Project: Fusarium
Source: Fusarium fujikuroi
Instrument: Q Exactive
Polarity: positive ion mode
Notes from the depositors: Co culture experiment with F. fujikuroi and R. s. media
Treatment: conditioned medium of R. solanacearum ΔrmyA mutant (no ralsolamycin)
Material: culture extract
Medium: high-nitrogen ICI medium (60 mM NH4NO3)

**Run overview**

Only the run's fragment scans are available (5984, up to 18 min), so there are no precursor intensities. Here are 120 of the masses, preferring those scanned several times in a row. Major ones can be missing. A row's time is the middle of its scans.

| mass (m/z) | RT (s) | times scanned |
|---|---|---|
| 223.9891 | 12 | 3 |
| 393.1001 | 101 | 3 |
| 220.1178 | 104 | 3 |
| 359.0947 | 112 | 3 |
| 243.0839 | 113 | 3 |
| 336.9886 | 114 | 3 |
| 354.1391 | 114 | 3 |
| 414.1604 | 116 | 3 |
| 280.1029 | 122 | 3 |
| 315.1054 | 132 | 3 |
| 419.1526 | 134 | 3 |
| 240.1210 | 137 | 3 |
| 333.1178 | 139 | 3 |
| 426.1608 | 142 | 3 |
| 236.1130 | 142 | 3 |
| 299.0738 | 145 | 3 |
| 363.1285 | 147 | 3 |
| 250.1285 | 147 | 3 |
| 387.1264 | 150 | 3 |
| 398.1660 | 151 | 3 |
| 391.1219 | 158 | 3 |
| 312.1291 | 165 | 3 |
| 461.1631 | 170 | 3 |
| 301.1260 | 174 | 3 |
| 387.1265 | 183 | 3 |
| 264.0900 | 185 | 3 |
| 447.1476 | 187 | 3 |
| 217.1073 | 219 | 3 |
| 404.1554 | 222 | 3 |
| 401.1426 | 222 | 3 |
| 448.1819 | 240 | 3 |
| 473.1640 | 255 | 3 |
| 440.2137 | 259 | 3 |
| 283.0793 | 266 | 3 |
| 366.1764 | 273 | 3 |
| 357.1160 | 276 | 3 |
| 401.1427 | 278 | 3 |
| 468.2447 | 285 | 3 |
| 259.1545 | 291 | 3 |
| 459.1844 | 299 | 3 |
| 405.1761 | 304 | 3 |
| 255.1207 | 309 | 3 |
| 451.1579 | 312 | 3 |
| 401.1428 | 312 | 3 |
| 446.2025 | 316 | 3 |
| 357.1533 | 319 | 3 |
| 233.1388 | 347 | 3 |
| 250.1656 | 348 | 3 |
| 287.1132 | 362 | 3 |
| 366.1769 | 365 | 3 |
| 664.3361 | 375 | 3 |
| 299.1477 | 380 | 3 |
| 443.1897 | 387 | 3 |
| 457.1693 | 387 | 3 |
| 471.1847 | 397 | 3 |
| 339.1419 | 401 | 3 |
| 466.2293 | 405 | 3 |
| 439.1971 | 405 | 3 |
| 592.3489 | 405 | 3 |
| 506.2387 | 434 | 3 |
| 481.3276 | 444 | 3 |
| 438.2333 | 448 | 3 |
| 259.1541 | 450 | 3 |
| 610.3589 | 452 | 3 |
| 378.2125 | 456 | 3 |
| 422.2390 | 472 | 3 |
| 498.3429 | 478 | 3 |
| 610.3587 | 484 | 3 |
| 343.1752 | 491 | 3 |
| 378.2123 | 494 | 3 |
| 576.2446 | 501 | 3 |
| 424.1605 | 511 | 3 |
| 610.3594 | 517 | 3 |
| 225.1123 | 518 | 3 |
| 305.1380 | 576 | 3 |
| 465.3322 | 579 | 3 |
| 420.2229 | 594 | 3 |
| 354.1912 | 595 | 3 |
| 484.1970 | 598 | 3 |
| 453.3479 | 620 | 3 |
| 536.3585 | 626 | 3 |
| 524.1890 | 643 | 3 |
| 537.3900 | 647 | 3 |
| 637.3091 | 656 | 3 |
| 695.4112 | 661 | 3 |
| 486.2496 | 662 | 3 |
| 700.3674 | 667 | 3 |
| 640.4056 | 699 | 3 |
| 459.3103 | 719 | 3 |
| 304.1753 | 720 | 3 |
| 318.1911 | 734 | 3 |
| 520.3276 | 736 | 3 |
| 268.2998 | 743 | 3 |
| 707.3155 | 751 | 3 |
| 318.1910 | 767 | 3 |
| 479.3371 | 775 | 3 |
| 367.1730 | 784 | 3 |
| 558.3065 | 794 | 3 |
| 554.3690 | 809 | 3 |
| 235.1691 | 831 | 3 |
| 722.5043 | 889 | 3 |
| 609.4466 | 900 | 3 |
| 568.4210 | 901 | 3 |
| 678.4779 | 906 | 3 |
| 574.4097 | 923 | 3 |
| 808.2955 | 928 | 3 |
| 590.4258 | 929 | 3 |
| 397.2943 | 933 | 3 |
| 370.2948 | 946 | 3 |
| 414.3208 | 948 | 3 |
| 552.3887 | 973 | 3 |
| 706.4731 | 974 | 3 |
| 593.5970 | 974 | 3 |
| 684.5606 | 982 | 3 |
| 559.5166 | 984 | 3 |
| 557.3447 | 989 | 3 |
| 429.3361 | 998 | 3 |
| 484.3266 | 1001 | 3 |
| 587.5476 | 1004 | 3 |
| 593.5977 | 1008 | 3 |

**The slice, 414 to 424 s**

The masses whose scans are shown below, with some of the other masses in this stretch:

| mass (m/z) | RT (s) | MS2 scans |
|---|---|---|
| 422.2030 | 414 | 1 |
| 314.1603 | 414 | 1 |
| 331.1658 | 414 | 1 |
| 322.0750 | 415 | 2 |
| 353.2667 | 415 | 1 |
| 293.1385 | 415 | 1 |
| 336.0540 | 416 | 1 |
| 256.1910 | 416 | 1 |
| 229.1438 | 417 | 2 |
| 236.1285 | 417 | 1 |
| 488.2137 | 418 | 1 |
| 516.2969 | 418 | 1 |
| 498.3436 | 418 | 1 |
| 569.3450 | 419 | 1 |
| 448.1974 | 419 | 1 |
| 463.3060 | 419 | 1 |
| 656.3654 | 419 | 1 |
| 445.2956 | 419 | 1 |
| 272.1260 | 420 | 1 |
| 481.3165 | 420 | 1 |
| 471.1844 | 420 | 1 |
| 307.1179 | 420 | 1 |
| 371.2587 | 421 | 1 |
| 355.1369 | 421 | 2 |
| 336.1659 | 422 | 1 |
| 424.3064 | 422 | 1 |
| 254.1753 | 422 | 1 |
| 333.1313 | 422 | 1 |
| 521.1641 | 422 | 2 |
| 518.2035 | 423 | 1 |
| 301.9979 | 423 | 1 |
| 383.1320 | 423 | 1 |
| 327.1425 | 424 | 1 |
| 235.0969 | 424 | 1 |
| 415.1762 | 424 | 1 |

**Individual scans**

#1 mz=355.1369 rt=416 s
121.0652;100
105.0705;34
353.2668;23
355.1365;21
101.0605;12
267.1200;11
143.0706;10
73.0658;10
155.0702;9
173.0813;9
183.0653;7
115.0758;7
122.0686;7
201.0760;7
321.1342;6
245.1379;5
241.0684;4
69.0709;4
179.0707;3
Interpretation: C15H24NaO8+; most likely C15H24O8 as [M+Na]+. No structure assigned. This ion alone may not settle the call.
Peak assignments: 355.1365 = C15H24NaO8+ precursor; 267.1200 = C12H20NaO5+ (loss of C3H4O3); 201.0760 = C9H13O5+ (loss of C6H11NaO3); 183.0653 = C9H11O4+ (loss of C6H13NaO4); 173.0813 = C8H13O4+ (loss of C7H11NaO4); 155.0702 = C8H11O3+; 121.0652 = C8H9O+; 115.0758 = C6H11O2+; 105.0705 = C8H9+; 101.0605 = C5H9O2+; 73.0658 = C4H9O+

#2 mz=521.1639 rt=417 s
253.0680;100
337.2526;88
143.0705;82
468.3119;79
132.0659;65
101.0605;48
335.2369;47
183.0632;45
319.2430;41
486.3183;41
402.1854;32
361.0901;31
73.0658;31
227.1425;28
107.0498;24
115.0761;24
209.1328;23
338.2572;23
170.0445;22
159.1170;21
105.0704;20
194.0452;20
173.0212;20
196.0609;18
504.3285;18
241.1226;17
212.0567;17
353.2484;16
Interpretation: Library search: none. No formula scored well. By mass alone: 159.1170 C12H15+, 132.0659 C5H10NO3+, 115.0761 C6H11O2+, 105.0704 C8H9+, 101.0605 C5H9O2+, 73.0658 C4H9O+.

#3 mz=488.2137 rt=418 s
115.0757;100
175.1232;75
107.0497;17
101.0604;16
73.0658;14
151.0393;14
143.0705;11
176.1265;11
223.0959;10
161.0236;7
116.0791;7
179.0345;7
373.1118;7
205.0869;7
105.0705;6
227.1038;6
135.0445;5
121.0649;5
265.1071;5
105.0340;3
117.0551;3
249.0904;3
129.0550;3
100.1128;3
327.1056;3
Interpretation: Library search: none. No formula scored well. By mass alone: 105.0705 C8H9+, 101.0604 C5H9O2+, 73.0658 C4H9O+.

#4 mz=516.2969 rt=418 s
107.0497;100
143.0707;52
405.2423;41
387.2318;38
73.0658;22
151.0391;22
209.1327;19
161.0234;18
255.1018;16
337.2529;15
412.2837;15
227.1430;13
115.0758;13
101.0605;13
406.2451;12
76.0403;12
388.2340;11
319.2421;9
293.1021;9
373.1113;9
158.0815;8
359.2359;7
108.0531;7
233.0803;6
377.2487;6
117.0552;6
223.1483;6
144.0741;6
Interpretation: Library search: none. Tentative formulas, best first: C29H42NO7+, score 0.36. By mass alone: 117.0552 C5H9O3+, 101.0605 C5H9O2+, 76.0403 C2H6NO2+, 73.0658 C4H9O+.

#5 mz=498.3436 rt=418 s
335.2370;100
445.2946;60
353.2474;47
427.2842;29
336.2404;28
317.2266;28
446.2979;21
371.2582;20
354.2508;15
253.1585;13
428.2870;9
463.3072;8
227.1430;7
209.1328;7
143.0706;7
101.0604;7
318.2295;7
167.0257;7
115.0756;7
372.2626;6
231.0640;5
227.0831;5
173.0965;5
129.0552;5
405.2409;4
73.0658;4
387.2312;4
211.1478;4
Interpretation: C27H48NO7+; most likely C27H44O7 as [M+NH4]+. No structure assigned. Likely class: Steroids and steroid derivatives.
Peak assignments: 463.3072 = C27H43O6+ (loss of H2O + NH3); 445.2946 = C27H41O5+ (loss of 2 H2O + NH3); 427.2842 = C27H39O4+; 371.2582 = C24H35O3+; 353.2474 = C24H33O2+; 335.2370 = C24H31O+; 253.1585 = C18H21O+; 227.1430 = C16H19O+; 209.1328 = C16H17+; 173.0965 = C12H13O+; 129.0552 = C6H9O3+; 115.0756 = C6H11O2+; 101.0604 = C5H9O2+; 73.0658 = C4H9O+
Chance of each structure for C27H44O7 [M+NH4]+: CC(CCC(=O)OCC(O)CO)C1CCC2C3C(=O)CC4CC(O)CCC4(C)C3CC(O)C12C (in silico) 20%; other 80%

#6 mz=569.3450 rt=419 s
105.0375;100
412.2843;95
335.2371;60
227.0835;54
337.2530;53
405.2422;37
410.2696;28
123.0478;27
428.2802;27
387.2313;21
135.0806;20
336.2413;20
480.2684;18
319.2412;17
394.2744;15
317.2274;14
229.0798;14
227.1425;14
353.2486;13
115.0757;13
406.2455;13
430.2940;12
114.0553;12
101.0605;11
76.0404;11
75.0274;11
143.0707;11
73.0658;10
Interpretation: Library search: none. No formula scored well. By mass alone: 114.0553 C5H8NO2+, 101.0605 C5H9O2+, 76.0404 C2H6NO2+, 73.0658 C4H9O+.

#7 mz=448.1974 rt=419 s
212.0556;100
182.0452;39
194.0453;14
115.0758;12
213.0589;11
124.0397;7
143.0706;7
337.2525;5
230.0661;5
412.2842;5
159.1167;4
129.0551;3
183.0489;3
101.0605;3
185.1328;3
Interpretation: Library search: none. Tentative formulas, best first: C23H30NO8+, score 0.50. If C23H30NO8+: fragments: 230.0661 C9H12NO6+, 212.0556 C9H10NO5+, 194.0453 C9H8NO4+, 182.0452 C8H8NO4+, 115.0758 C6H11O2+.

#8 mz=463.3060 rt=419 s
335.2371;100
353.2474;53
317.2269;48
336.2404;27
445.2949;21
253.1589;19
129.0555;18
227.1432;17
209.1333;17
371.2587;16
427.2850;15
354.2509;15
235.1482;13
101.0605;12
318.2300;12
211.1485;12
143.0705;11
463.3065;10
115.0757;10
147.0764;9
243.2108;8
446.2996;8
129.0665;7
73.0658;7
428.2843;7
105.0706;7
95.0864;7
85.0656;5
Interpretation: Comes out with scan 5, and the two masses fit one molecule, C27H44O7, as [M+NH4]+ there and [M+H-H2O]+ here. That would make the ion C27H43O6+.
Peak assignments: 463.3065 = C27H43O6+ precursor; 445.2949 = C27H41O5+ (loss of H2O); 427.2850 = C27H39O4+ (loss of 2 H2O); 371.2587 = C24H35O3+ (loss of C3H8O3); 353.2474 = C24H33O2+; 335.2371 = C24H31O+; 317.2269 = C24H29+; 253.1589 = C18H21O+; 243.2108 = C18H27+; 235.1482 = C18H19+; 227.1432 = C16H19O+; 211.1485 = C16H19+; 209.1333 = C16H17+; 129.0555 = C6H9O3+; 115.0757 = C6H11O2+; 105.0706 = C8H9+; 101.0605 = C5H9O2+; 95.0864 = C7H11+; 85.0656 = C5H9O+; 73.0658 = C4H9O+

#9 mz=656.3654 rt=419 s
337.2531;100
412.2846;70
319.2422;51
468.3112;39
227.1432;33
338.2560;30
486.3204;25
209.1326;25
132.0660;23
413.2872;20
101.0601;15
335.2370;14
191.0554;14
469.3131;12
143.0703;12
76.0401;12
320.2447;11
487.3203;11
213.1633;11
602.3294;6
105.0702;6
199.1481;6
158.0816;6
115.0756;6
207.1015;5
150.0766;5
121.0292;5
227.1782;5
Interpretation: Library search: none. Tentative formulas, best first: C33H54NO12+, score 0.30. By mass alone: 132.0660 C5H10NO3+, 105.0702 C8H9+, 76.0401 C2H6NO2+.

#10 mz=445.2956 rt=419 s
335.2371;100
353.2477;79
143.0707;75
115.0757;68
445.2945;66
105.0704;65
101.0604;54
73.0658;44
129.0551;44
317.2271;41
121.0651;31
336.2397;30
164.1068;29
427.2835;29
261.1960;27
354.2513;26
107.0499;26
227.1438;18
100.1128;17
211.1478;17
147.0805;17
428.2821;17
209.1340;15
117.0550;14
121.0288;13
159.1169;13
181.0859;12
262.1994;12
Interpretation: Elutes with scan 5, and together they fit one molecule, C27H44O7, as [M+NH4]+ there and [M+H-2H2O]+ here. So this ion is probably C27H41O5+.
Peak assignments: 445.2945 = C27H41O5+ precursor; 427.2835 = C27H39O4+ (loss of H2O); 353.2477 = C24H33O2+ (loss of C3H8O3); 335.2371 = C24H31O+; 317.2271 = C24H29+; 227.1438 = C16H19O+; 211.1478 = C16H19+; 209.1340 = C16H17+; 181.0859 = C10H13O3+; 159.1169 = C12H15+; 147.0805 = C10H11O+; 129.0551 = C6H9O3+; 121.0651 = C8H9O+; 121.0288 = C7H5O2+; 117.0550 = C5H9O3+; 115.0757 = C6H11O2+; 107.0499 = C7H7O+; 105.0704 = C8H9+; 101.0604 = C5H9O2+; 73.0658 = C4H9O+

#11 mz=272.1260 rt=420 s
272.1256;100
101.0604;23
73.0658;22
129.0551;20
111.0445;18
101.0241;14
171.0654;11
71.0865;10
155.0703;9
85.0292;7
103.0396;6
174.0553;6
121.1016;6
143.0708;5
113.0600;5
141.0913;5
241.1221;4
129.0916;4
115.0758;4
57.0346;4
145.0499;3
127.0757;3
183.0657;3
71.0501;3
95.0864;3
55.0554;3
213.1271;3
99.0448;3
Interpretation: C14H19NNaO3+; most likely C14H19NO3 as [M+Na]+. No structure assigned. This ion alone may not settle the call.
Peak assignments: 272.1256 = C14H19NNaO3+ precursor; 213.1271 = C13H18NaO+ (loss of CHNO2); 183.0657 = C10H10NNaO+•; 174.0553 = C10H8NO2+; 171.0654 = C9H10NNaO+•; 155.0703 = C8H11O3+ (loss of C6H8NNa); 145.0499 = C7H8NNaO+•; 141.0913 = C8H13O2+ (loss of C6H6NNaO); 129.0916 = C7H13O2+ (loss of C7H6NNaO); 129.0551 = C6H9O3+ (loss of C8H10NNa); 127.0757 = C7H11O2+ (loss of C7H8NNaO); 121.1016 = C9H13+ (loss of C5H6NNaO3); 115.0758 = C6H11O2+ (loss of C8H8NNaO); 113.0600 = C6H9O2+ (loss of C8H10NNaO); 111.0445 = C6H7O2+ (loss of C8H12NNaO); 103.0396 = C4H7O3+ (loss of C10H12NNa); 101.0604 = C5H9O2+ (loss of C9H10NNaO); 101.0241 = C4H5O3+ (loss of C10H14NNa); 99.0448 = C5H7O2+ (loss of C9H12NNaO); 95.0864 = C7H11+ (loss of C7H8NNaO3); 85.0292 = C4H5O2+ (loss of C10H14NNaO); 73.0658 = C4H9O+ (loss of C10H10NNaO2); 71.0865 = C5H11+; 71.0501 = C4H7O+; 57.0346 = C3H5O+; 55.0554 = C4H7+

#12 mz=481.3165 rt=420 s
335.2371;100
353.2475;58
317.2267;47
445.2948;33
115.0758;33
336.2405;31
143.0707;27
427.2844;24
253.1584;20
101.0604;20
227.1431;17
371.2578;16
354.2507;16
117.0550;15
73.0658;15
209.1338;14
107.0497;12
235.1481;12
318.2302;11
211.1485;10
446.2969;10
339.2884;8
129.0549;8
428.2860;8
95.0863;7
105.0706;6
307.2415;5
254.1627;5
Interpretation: Elutes with scan 5, and together they fit one molecule, C27H44O7, as [M+NH4]+ there and [M+H]+ here. The ion is then C27H45O7+.
Peak assignments: 445.2948 = C27H41O5+ (loss of 2 H2O); 427.2844 = C27H39O4+ (loss of 3 H2O); 371.2578 = C24H35O3+; 353.2475 = C24H33O2+; 335.2371 = C24H31O+; 317.2267 = C24H29+; 253.1584 = C18H21O+; 235.1481 = C18H19+; 227.1431 = C16H19O+; 211.1485 = C16H19+; 209.1338 = C16H17+; 129.0549 = C6H9O3+; 117.0550 = C5H9O3+; 115.0758 = C6H11O2+; 107.0497 = C7H7O+; 105.0706 = C8H9+; 101.0604 = C5H9O2+; 95.0863 = C7H11+; 73.0658 = C4H9O+

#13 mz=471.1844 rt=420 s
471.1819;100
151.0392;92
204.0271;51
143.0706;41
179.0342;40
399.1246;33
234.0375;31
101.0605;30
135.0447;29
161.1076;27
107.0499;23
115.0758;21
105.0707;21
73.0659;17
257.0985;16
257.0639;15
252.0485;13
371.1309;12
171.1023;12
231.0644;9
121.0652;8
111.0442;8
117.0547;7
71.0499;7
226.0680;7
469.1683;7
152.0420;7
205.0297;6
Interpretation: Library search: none. No formula scored well. By mass alone: 161.1076 C10H13N2+, 117.0547 C5H9O3+, 107.0499 C7H7O+, 105.0707 C8H9+, 101.0605 C5H9O2+, 73.0659 C4H9O+, 71.0499 C4H7O+.

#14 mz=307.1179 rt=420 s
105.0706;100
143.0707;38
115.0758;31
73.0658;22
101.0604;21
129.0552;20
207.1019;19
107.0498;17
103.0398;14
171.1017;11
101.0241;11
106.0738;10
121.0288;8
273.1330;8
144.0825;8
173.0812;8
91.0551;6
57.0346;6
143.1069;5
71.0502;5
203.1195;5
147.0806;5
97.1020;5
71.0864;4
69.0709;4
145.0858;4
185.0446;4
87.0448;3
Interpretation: Ion formula probably C16H19O6+.
Peak assignments: 207.1019 = C12H15O3+ (loss of C4H4O3); 173.0812 = C8H13O4+ (loss of C8H6O2); 171.1017 = C9H15O3+ (loss of C7H4O3); 147.0806 = C10H11O+ (loss of C6H8O5); 143.1069 = C8H15O2+ (loss of C8H4O4); 129.0552 = C6H9O3+ (loss of C10H10O3); 121.0288 = C7H5O2+ (loss of C9H14O4); 115.0758 = C6H11O2+ (loss of C10H8O4); 107.0498 = C7H7O+; 105.0706 = C8H9+; 103.0398 = C4H7O3+; 101.0604 = C5H9O2+; 101.0241 = C4H5O3+; 97.1020 = C7H13+; 91.0551 = C7H7+; 73.0658 = C4H9O+; 71.0864 = C5H11+; 71.0502 = C4H7O+; 57.0346 = C3H5O+

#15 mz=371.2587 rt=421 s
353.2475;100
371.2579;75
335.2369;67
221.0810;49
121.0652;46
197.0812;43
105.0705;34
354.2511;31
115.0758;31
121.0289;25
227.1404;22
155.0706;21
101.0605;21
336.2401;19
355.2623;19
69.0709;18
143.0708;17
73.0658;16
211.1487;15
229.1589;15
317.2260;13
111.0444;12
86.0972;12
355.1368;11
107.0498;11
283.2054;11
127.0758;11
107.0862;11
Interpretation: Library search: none. No formula scored well. By mass alone: 107.0862 C8H11+, 105.0705 C8H9+, 101.0605 C5H9O2+, 86.0972 C5H12N+, 73.0658 C4H9O+, 69.0709 C5H9+.

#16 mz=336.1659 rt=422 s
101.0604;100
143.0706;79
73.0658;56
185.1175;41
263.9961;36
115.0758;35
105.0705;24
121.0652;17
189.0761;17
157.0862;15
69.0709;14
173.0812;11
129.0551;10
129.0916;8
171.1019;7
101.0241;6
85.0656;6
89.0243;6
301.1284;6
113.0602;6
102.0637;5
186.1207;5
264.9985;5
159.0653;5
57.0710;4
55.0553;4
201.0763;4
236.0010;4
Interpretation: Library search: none. Tentative formulas, best first: C14H26NO8+, score 0.67. If right, neutral C14H22O8, [M+NH4]+. If C14H26NO8+: peaks explained: 301.1284 C14H21O7+, 201.0763 C9H13O5+, 189.0761 C8H13O5+, 185.1175 C10H17O3+, 173.0812 C8H13O4+, 171.1019 C9H15O3+, 159.0653 C7H11O4+, 157.0862 C8H13O3+, 129.0916 C7H13O2+, 129.0551 C6H9O3+, 121.0652 C8H9O+, 115.0758 C6H11O2+, 113.0602 C6H9O2+, 105.0705 C8H9+, 101.0604 C5H9O2+, 101.0241 C4H5O3+, 89.0243 C3H5O3+, 85.0656 C5H9O+, 73.0658 C4H9O+, 69.0709 C5H9+, 57.0710 C4H9+, 55.0553 C4H7+.

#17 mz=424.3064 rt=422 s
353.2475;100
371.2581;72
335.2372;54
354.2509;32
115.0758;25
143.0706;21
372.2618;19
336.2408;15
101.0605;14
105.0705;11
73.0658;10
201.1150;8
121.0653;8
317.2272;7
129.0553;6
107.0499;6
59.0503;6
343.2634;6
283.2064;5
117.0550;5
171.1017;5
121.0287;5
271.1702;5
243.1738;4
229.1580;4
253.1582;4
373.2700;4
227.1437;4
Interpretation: C24H42NO5+; most likely C24H38O5 as [M+NH4]+. No structure assigned. Likely class: Steroids and steroid derivatives.
Peak assignments: 371.2581 = C24H35O3+ (loss of 2 H2O + NH3); 353.2475 = C24H33O2+; 343.2634 = C23H35O2+; 335.2372 = C24H31O+; 171.1017 = C9H15O3+; 129.0553 = C6H9O3+; 121.0653 = C8H9O+; 121.0287 = C7H5O2+; 117.0550 = C5H9O3+; 115.0758 = C6H11O2+; 107.0499 = C7H7O+; 105.0705 = C8H9+; 101.0605 = C5H9O2+; 73.0658 = C4H9O+; 59.0503 = C3H7O+
Chance of each structure for C24H38O5 [M+NH4]+: 3beta,7alpha,12alpha-Trihydroxychol-5-en-24-oic Acid, CC(CCC(=O)O)C1CCC2C3C(O)C=C4CC(O)CCC4(C)C3CC(O)C12C 18%; other 82%

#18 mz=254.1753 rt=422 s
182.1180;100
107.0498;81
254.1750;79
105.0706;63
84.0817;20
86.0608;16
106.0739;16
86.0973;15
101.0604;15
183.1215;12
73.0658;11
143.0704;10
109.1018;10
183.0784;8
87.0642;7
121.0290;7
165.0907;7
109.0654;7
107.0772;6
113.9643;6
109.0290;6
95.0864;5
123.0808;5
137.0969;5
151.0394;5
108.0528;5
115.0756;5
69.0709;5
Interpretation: Ion formula probably C14H24NO3+.
Peak assignments: 254.1750 = C14H24NO3+ precursor; 182.1180 = C10H16NO2+ (loss of C4H8O); 165.0907 = C10H13O2+ (loss of C4H11NO); 137.0969 = C9H13O+ (loss of C5H11NO2); 123.0808 = C8H11O+ (loss of C6H13NO2); 121.0290 = C7H5O2+; 115.0756 = C6H11O2+ (loss of C8H13NO); 109.1018 = C8H13+ (loss of C6H11NO3); 109.0654 = C7H9O+ (loss of C7H15NO2); 109.0290 = C6H5O2+ (loss of C8H19NO); 107.0498 = C7H7O+ (loss of C7H17NO2); 105.0706 = C8H9+ (loss of C6H15NO3); 101.0604 = C5H9O2+ (loss of C9H15NO); 95.0864 = C7H11+ (loss of C7H13NO3); 73.0658 = C4H9O+ (loss of C10H15NO2); 69.0709 = C5H9+ (loss of C9H15NO3)

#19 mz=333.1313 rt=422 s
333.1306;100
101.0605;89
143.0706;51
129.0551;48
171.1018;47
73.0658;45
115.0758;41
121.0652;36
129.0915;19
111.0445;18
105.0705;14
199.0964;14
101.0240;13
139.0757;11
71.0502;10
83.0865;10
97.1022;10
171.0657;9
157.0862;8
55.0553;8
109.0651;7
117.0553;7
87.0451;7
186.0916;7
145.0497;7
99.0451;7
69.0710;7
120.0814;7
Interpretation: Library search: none. Tentative formulas, best first: C18H21O6+, score 0.43. By mass alone: 120.0814 C8H10N+, 117.0553 C5H9O3+, 105.0705 C8H9+, 101.0605 C5H9O2+, 101.0240 C4H5O3+, 99.0451 C5H7O2+, 97.1022 C7H13+, 87.0451 C4H7O2+, 83.0865 C6H11+, 73.0658 C4H9O+, 71.0502 C4H7O+, 69.0710 C5H9+, 55.0553 C4H7+.

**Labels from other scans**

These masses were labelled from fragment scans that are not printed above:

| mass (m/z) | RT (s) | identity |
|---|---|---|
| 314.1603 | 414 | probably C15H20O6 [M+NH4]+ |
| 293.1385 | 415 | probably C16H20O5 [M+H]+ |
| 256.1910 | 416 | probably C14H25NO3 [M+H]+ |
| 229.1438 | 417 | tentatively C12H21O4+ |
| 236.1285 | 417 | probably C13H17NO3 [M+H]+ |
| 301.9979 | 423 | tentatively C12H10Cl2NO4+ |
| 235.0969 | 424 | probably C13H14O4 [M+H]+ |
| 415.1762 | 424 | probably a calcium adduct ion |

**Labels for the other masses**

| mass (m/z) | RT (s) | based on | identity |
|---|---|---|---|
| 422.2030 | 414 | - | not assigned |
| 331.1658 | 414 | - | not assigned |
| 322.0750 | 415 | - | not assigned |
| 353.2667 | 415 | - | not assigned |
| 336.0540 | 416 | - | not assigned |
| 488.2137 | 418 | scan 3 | not assigned |
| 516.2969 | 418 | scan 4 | not assigned |
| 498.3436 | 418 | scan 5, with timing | probably [M+NH4]+ of the molecule that gives 481.3165 (C27H44O7) |
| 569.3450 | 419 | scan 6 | not assigned |
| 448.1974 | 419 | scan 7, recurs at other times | not assigned (perhaps background, or a peak's tail) |
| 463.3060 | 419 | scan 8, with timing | probably [M+H-H2O]+ of the molecule that gives 481.3165 (C27H44O7) |
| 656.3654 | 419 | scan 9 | not assigned |
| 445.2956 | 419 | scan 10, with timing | probably [M+H-2H2O]+ of the molecule that gives 481.3165 (C27H44O7) |
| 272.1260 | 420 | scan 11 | probably C14H19NO3 [M+Na]+ |
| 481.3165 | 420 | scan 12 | probably C27H44O7 [M+H]+ |
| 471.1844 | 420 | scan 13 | not assigned |
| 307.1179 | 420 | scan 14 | tentatively C16H19O6+ |
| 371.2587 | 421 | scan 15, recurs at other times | not assigned (perhaps background, or a peak's tail) |
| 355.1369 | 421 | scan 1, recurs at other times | probably C15H24O8 [M+Na]+ (perhaps background, or a peak's tail) |
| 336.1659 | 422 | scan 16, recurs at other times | not assigned (perhaps background, or a peak's tail) |
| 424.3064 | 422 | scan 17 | probably C24H38O5 [M+NH4]+ |
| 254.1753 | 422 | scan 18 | tentatively C14H24NO3+ |
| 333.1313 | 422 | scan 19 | not assigned |
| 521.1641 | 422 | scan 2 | not assigned |
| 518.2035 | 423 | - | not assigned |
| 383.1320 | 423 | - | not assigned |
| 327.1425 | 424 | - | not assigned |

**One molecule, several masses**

- At 420 s, 4 masses probably come from one molecule, C27H44O7: 481.3165 [M+H]+, 498.3436 [M+NH4]+, 463.3060 [M+H-H2O]+ and 445.2956 [M+H-2H2O]+.